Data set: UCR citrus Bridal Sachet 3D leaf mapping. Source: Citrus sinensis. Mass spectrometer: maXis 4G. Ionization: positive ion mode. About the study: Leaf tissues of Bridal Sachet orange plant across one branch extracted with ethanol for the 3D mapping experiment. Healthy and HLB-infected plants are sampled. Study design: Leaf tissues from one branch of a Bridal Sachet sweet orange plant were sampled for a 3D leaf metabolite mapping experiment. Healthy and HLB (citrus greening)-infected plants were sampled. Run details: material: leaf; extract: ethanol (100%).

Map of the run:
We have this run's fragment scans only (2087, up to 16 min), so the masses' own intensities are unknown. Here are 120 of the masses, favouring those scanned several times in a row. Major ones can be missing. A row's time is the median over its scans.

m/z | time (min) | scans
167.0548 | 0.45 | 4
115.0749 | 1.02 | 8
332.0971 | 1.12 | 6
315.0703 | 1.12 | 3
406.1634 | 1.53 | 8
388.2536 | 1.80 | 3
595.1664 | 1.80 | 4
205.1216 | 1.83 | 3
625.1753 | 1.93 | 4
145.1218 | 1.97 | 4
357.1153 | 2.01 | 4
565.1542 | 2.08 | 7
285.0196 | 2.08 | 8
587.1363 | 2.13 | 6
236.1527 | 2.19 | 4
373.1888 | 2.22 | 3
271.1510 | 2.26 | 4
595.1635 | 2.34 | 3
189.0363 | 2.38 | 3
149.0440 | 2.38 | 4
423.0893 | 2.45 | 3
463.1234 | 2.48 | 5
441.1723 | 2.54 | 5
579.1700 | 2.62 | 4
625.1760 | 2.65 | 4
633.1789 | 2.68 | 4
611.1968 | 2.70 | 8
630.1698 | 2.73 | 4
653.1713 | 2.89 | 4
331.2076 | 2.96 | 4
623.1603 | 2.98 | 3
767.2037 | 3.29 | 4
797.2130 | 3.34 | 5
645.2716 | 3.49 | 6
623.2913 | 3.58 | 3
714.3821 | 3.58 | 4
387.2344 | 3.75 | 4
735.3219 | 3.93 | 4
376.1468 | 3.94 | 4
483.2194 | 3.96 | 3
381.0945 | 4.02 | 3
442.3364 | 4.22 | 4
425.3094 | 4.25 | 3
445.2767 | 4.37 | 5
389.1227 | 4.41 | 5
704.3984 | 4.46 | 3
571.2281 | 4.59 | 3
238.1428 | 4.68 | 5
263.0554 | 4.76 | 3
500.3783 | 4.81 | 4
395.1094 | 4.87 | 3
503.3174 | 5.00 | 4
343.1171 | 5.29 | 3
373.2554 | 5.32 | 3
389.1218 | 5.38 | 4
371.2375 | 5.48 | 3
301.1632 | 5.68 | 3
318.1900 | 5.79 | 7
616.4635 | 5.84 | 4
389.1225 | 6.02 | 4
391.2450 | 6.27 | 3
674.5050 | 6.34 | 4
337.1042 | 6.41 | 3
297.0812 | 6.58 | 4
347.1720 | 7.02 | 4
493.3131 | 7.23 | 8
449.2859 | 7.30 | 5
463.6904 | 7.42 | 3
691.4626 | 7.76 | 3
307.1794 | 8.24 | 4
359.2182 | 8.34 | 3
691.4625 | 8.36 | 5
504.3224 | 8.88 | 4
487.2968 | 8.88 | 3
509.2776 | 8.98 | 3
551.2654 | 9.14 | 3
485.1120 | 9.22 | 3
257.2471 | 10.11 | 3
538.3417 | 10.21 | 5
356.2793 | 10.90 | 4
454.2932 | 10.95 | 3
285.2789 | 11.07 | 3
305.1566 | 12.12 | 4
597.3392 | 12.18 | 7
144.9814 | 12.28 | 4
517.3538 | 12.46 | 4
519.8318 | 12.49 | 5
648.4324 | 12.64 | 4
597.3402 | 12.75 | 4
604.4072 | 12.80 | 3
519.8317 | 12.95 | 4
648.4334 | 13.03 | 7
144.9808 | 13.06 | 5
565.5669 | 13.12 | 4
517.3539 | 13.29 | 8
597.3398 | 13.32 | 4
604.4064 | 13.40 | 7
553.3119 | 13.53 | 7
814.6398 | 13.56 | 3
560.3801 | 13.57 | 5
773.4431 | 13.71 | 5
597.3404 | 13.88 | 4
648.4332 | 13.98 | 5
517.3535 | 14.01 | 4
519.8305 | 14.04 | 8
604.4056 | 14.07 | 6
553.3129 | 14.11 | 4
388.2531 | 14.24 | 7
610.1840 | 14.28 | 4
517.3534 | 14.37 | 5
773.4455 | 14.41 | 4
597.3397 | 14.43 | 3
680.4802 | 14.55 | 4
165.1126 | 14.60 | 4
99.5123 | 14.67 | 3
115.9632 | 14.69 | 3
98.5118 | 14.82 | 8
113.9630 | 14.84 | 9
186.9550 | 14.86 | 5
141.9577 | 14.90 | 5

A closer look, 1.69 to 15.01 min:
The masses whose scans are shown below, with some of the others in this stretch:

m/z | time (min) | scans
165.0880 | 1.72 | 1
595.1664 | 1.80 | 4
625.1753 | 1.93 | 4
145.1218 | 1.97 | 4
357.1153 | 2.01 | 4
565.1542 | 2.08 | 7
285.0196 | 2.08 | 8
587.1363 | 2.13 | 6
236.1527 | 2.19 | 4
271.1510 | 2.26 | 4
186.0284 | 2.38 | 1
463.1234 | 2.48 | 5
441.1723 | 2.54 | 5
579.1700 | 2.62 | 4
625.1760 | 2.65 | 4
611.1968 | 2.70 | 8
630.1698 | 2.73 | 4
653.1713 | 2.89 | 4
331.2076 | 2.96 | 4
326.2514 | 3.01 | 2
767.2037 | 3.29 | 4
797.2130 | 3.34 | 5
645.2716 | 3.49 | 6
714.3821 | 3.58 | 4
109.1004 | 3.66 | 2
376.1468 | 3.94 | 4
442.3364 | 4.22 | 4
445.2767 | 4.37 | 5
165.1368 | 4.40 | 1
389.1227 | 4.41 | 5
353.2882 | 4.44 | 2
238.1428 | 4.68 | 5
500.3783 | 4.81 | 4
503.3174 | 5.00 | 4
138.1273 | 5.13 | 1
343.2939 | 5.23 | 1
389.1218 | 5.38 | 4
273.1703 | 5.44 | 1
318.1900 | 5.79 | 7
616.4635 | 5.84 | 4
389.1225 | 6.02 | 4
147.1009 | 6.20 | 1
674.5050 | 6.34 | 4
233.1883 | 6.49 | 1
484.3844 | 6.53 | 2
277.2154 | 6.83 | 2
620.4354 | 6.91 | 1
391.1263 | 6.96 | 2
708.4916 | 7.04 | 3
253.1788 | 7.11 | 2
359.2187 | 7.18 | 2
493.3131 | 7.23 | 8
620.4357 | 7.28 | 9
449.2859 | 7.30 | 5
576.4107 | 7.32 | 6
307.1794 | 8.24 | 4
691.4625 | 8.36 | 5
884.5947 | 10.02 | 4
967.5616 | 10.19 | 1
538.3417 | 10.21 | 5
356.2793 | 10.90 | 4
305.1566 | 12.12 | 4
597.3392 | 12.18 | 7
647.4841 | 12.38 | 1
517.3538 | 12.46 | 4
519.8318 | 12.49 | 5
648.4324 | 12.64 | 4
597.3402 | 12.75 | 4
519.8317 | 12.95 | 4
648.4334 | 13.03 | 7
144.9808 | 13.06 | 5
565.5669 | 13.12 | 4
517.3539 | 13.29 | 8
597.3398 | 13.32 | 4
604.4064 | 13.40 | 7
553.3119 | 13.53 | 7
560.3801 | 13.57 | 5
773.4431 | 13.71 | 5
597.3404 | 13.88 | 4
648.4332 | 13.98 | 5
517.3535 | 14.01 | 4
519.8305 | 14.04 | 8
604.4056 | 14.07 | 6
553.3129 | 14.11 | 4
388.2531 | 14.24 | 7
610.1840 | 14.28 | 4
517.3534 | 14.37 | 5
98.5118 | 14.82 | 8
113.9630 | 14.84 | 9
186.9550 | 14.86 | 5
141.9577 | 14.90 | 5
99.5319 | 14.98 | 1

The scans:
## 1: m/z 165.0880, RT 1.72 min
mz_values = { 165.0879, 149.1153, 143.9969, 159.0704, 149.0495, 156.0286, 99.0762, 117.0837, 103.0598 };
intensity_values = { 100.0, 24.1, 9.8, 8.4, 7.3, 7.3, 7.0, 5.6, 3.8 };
Precursor loses CH4S to 117.0837. Formula: undetermined. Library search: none.

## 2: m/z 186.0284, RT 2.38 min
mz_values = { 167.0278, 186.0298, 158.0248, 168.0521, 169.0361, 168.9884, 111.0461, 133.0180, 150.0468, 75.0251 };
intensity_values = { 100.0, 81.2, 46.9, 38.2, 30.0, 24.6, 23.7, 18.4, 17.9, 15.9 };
Formula: undetermined. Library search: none.

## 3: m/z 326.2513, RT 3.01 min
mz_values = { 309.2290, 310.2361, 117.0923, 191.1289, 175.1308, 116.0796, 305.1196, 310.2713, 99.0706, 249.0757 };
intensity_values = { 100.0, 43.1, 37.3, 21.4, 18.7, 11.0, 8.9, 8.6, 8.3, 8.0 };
Ion C15H36NO6+, likely [M+NH4]+ of C15H32O6; structure open. (p = 0.89). Likely class: Organooxygen compounds. A better scan would help confirm this.
Chance of each structure for C15H32O6 [M+NH4]+: OCCCOCCCOCCCOCCCOCCCO (0.34) | PPG (5), CC(O)COC(C)COC(C)COC(C)COC(C)CO (0.12) | other (0.54)
Peak formulas, by exact mass: 309.2290 C15H33O6+ (NH3 lost) | 175.1308 C9H19O3+

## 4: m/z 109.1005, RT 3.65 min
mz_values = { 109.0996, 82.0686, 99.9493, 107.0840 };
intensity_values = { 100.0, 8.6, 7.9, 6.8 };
Ion formula probably C8H13+. May be an in-source fragment.

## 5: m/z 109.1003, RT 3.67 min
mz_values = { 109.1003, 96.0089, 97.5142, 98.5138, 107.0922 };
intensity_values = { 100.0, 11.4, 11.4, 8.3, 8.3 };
Ion formula probably C8H13+. May be an in-source fragment.

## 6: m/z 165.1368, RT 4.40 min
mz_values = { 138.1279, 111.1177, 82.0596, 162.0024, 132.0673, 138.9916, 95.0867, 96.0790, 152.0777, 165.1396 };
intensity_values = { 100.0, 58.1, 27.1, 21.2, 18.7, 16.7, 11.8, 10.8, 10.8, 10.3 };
Ion C10H17N2+, likely [M+H]+ of C10H16N2; structure open. (p = 0.80).
Chance of each structure for C10H16N2 [M+H]+: 2,5-diisocyano-2,4-dimethylhexane, [C-]#[N+]C(C)C(C)CC(C)(C)[N+]#[C-] (0.07) | 2,5-diisocyano-2,5-dimethylhexane, [C-]#[N+]C(C)(C)CCC(C)(C)[N+]#[C-] (0.05) | other (0.88)
Peak formulas, by exact mass: 165.1396 precursor | 138.1279 C9H16N+ (HCN lost) | 111.1177 C8H15+ (C2H2N2 lost) | 96.0790 C6H10N+ (C4H7N lost) | 95.0867 C7H11+ (C3H6N2 lost)

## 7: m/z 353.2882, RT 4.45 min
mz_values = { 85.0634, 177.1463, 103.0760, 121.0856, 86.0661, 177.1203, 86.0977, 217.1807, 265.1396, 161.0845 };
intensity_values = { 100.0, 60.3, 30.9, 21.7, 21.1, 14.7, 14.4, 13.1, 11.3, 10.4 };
Possibly a dimer of the ion at 177.1463. Low-mass fragments fit 121.0856 C5H13O3+, 86.0977 C5H12N+. Formula: undetermined. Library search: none.

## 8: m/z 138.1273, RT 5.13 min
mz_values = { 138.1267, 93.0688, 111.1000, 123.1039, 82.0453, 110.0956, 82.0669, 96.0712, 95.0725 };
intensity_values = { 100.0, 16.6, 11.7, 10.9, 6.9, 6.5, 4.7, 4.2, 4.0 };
Ion C9H16N+, likely [M+H]+ of C9H15N; structure open. (p = 0.84).
Chance of each structure for C9H15N [M+H]+: 4a-methyl-2,3,4,5,6,7-hexahydrocyclopenta[b]pyridine, CC12CCCN=C1CCC2 (0.27) | 1-methyl-2,3,4,4a,5,6-hexahydrocyclopenta[b]pyridine, CN1CCCC2CCC=C21 (0.12) | 3-methyl-2,3,5,6,7,8-hexahydroindolizine, CC1CC=C2CCCCN21 (0.08) | 6-(2-methylprop-1-enyl)-2,3,4,5-tetrahydropyridine, CC(C)=CC1=NCCCC1 (0.05) | other (0.48)
Peak formulas, by exact mass: 138.1267 precursor | 110.0956 C7H12N+ (C2H4 lost) | 93.0688 C7H9+ (C2H7N lost)

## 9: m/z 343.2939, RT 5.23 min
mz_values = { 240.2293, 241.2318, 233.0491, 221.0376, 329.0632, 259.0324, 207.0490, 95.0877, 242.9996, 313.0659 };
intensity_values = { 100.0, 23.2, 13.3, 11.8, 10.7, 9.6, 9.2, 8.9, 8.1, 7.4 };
The ion is C19H39N2O3+. A better scan would help confirm this. (p = 0.97).
Peak formulas, by exact mass: 240.2293 C15H30NO+ (C4H9NO2 lost)

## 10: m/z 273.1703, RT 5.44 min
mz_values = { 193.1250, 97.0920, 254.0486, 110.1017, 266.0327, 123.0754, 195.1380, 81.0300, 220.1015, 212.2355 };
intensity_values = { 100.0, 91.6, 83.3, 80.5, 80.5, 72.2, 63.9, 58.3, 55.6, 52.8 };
Ion formula probably C14H25O5+. This ion alone may not settle the call. Some main peaks are unassigned, so the spectrum may be mixed.

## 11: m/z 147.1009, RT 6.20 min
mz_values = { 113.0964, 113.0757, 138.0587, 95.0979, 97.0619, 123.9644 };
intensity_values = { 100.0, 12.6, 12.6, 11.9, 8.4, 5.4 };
Ion formula probably C7H15O3+.

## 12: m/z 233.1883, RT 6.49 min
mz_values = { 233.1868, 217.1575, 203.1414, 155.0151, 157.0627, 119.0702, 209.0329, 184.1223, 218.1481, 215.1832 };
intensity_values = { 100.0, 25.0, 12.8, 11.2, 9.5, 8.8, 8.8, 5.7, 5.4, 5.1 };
Ion formula probably C16H25O+. A better scan would help confirm this.

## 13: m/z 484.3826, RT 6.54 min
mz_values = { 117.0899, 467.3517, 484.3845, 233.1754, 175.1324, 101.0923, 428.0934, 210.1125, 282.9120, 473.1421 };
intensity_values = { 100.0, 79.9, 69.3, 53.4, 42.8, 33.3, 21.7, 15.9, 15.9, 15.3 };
Precursor loses NH3 to 467.3517. Candidate ion formulas, none certain: C28H54NO3S+, score 0.10. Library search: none.

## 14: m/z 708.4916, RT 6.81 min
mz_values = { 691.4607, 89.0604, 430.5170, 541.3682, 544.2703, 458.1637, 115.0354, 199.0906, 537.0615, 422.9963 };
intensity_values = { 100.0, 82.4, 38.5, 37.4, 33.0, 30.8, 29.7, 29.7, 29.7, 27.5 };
The ion is C36H70NO12+. A better scan would help confirm this.

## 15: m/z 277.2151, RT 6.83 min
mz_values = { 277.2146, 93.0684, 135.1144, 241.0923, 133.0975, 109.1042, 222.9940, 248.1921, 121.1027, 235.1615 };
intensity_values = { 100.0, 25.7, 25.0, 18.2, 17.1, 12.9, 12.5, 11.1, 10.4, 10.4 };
Ion formula probably C18H29O2+.

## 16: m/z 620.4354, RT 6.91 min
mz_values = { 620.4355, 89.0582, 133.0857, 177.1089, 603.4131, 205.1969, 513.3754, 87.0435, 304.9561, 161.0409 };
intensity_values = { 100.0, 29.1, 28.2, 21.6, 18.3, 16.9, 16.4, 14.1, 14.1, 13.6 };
The ion is C32H62NO10+. A better scan would help confirm this.

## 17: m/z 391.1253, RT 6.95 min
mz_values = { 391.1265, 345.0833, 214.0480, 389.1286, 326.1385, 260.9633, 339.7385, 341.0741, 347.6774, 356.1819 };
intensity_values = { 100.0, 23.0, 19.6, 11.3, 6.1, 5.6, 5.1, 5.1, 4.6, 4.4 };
Precursor loses C2H6O to 345.0833. Formula: undetermined. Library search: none.

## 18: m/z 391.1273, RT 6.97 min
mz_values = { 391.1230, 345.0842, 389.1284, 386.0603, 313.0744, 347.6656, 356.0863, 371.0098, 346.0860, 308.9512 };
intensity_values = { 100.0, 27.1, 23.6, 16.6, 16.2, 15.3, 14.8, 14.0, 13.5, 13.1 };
Precursor loses C2H6O to 345.0842. Formula: undetermined. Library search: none.

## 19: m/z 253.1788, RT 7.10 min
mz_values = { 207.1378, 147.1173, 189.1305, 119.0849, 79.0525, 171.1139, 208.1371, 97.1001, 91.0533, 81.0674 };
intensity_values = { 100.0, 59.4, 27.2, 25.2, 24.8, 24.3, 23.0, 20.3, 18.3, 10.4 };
Ion C15H25O3+, likely [M+H]+ of C15H24O3; structure open. A better scan would help confirm this. (p = 0.78).
Peak formulas, by exact mass: 207.1378 C13H19O2+ (C2H6O lost) | 147.1173 C11H15+ (C4H10O3 lost) | 119.0849 C9H11+ (C6H14O3 lost) | 97.1001 C7H13+ (C8H12O3 lost) | 91.0533 C7H7+ (C8H18O3 lost) | 79.0525 C6H7+ (C9H18O3 lost)

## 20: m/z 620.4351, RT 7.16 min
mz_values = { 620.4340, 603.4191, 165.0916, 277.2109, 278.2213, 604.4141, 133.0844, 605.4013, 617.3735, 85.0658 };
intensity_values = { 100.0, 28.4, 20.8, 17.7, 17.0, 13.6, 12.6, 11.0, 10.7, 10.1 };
Ion formula probably C32H62NO10+. A better scan would help confirm this.

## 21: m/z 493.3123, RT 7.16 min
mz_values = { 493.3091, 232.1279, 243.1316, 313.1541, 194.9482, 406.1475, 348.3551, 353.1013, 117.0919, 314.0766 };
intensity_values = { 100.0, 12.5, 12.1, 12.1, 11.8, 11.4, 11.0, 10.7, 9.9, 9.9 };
Ion formula probably C26H46NaO7+. This ion alone may not settle the call.

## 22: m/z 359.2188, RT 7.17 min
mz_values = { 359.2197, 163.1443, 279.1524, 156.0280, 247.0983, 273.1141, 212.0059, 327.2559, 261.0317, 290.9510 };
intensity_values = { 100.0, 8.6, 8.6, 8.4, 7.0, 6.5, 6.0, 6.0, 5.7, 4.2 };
Ion formula probably C20H32NaO4+. A better scan would help confirm this.

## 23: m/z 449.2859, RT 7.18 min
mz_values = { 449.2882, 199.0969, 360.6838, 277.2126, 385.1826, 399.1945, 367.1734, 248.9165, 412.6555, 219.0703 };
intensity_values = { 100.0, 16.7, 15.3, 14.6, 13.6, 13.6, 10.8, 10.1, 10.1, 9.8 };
Ion formula probably C24H42NaO6+. This ion alone may not settle the call.

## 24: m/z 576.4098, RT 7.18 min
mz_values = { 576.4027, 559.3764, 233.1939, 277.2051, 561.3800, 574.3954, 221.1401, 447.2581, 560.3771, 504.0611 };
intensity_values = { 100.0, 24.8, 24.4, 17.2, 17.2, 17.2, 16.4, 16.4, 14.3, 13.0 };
The ion is C30H58NO9+. A better scan would help confirm this.

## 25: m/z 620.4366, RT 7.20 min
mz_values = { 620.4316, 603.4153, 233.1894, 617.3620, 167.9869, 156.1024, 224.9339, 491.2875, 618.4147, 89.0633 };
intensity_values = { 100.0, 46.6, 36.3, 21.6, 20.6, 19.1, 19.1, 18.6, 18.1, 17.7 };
Ion formula probably C32H62NO10+.

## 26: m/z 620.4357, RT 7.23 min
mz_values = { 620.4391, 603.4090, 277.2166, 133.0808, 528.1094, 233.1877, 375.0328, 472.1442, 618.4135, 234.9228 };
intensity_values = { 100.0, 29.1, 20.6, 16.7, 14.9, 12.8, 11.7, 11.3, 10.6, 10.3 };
Ion formula probably C32H62NO10+.

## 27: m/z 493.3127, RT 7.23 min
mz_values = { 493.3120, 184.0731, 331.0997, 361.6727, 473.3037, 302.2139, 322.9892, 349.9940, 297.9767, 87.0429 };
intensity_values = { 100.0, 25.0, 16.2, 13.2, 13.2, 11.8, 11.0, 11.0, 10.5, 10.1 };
Precursor loses HF to 473.3037. Low-mass fragments fit 87.0429 C4H7O2+. Formula: undetermined. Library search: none.

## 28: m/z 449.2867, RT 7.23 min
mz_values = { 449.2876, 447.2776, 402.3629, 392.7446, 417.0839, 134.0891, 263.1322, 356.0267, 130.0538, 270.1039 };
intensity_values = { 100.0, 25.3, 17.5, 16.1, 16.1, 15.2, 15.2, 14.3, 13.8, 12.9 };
The ion is C24H42NaO6+. This ion alone may not settle the call. Some main peaks are unassigned, so the spectrum may be mixed.

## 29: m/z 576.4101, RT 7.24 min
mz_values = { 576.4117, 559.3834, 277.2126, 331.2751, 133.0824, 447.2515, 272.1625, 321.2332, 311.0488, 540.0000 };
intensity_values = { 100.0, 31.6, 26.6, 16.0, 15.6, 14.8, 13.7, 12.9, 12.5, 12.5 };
The ion is C30H58NO9+. A better scan would help confirm this.

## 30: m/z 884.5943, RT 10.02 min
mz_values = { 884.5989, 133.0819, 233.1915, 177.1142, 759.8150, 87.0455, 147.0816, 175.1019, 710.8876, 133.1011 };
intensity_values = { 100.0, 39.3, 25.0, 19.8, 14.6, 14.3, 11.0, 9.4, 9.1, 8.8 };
Low-mass fragments fit 133.1011 C10H13+. Formula: undetermined. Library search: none.

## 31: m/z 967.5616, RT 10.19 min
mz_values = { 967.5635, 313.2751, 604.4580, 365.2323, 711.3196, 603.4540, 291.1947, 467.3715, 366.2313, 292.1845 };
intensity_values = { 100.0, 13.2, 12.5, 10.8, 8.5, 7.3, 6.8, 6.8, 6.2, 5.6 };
Formula: undetermined. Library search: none.

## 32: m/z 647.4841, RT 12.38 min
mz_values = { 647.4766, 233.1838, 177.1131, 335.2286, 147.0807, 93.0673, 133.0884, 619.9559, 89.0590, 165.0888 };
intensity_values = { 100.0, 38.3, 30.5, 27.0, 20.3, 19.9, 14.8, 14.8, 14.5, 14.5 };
Low-mass fragments fit 89.0590 C4H9O2+. Formula: undetermined. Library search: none.

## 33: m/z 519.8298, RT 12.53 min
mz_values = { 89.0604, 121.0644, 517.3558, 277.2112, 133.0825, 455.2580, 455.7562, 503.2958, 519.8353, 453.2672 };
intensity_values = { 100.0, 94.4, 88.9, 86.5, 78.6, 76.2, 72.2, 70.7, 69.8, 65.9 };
Low-mass fragments fit 89.0604 C4H9O2+. Formula: undetermined. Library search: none.

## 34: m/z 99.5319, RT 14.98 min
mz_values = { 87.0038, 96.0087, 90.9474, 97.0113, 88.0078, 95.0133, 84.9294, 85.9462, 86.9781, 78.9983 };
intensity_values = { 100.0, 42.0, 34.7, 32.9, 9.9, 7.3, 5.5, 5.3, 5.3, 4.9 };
Formula: undetermined. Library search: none.

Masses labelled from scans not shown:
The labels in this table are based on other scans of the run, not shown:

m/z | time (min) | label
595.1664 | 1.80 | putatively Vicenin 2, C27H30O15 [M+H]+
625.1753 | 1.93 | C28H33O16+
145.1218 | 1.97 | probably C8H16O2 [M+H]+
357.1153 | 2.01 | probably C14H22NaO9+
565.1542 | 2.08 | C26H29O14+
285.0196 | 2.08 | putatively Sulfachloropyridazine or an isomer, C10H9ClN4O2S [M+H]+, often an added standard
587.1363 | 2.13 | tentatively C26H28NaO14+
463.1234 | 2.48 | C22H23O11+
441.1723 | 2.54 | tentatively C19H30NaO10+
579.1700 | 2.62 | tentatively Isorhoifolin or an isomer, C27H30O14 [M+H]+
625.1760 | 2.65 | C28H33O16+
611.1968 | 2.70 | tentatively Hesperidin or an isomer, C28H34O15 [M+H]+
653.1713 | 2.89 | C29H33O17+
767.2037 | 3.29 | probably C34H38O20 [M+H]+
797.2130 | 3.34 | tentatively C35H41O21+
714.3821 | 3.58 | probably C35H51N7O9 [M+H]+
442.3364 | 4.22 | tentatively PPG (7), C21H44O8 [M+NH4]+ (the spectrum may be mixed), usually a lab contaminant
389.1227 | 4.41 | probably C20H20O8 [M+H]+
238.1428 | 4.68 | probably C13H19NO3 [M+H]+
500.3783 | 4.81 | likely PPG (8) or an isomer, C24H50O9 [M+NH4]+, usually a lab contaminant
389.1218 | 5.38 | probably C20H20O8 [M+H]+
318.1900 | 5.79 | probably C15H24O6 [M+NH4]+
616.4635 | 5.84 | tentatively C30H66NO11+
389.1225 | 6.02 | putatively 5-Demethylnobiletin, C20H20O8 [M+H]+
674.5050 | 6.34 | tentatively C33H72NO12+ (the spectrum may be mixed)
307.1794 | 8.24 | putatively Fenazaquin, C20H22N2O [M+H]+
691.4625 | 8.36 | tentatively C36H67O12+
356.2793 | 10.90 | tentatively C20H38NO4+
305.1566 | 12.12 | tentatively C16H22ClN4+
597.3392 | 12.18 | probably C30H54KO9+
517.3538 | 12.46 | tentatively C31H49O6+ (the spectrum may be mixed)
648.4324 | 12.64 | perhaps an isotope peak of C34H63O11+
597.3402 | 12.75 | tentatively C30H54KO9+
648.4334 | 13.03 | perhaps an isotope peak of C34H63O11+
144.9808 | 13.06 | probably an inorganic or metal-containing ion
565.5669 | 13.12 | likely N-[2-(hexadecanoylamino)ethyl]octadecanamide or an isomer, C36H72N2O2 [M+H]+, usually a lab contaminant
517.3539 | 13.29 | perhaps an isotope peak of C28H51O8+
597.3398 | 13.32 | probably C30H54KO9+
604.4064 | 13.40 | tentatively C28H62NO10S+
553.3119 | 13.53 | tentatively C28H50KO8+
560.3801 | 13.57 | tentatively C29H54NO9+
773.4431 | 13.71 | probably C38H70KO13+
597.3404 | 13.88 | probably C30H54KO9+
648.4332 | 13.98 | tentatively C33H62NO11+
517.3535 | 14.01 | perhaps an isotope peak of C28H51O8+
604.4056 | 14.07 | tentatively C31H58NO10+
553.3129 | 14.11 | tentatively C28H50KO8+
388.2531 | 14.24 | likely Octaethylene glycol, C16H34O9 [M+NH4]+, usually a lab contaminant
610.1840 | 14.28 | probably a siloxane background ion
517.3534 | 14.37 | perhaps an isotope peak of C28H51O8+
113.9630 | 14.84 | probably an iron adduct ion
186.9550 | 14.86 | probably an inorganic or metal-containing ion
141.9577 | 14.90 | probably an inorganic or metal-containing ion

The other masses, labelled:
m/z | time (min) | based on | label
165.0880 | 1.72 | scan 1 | not assigned
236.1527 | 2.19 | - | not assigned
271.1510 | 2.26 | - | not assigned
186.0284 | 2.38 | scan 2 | not assigned
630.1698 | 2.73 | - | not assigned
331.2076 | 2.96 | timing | probably [M+Na]+ of the molecule that gives 326.2514 (C15H32O6)
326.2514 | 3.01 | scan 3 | probably C15H32O6 [M+NH4]+
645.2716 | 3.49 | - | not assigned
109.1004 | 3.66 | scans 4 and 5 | tentatively C8H13+
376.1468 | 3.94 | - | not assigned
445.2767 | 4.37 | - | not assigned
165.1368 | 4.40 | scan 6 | probably C10H16N2 [M+H]+
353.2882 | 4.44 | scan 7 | not assigned
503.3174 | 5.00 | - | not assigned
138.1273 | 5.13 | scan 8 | probably C9H15N [M+H]+
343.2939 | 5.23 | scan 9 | probably C19H39N2O3+
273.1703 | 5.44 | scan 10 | tentatively C14H25O5+ (the spectrum may be mixed)
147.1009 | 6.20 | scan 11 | tentatively C7H15O3+
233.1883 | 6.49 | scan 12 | tentatively C16H25O+
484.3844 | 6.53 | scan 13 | not assigned
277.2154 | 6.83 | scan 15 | tentatively C18H29O2+
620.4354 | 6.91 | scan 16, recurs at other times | probably C32H62NO10+ (perhaps background, or a peak's tail)
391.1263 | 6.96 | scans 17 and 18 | not assigned
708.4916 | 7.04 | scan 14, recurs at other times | probably C36H70NO12+ (perhaps background, or a peak's tail)
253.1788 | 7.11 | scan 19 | probably C15H24O3 [M+H]+
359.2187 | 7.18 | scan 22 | tentatively C20H32NaO4+
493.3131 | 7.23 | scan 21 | tentatively C26H46NaO7+
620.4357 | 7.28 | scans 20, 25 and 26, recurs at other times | tentatively C32H62NO10+ (perhaps background, or a peak's tail)
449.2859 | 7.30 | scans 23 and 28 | tentatively C24H42NaO6+
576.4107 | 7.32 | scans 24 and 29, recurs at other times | probably C30H58NO9+ (perhaps background, or a peak's tail)
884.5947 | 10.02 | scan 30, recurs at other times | not assigned (perhaps background, or a peak's tail)
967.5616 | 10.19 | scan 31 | not assigned
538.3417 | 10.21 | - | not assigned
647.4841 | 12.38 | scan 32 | not assigned
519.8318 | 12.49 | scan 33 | not assigned
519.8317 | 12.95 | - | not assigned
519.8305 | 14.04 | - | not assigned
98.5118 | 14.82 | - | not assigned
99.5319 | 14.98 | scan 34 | not assigned

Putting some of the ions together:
- At 3.01 min, 2 masses probably come from one molecule, C15H32O6: 326.2514 [M+NH4]+ and 331.2076 [M+Na]+.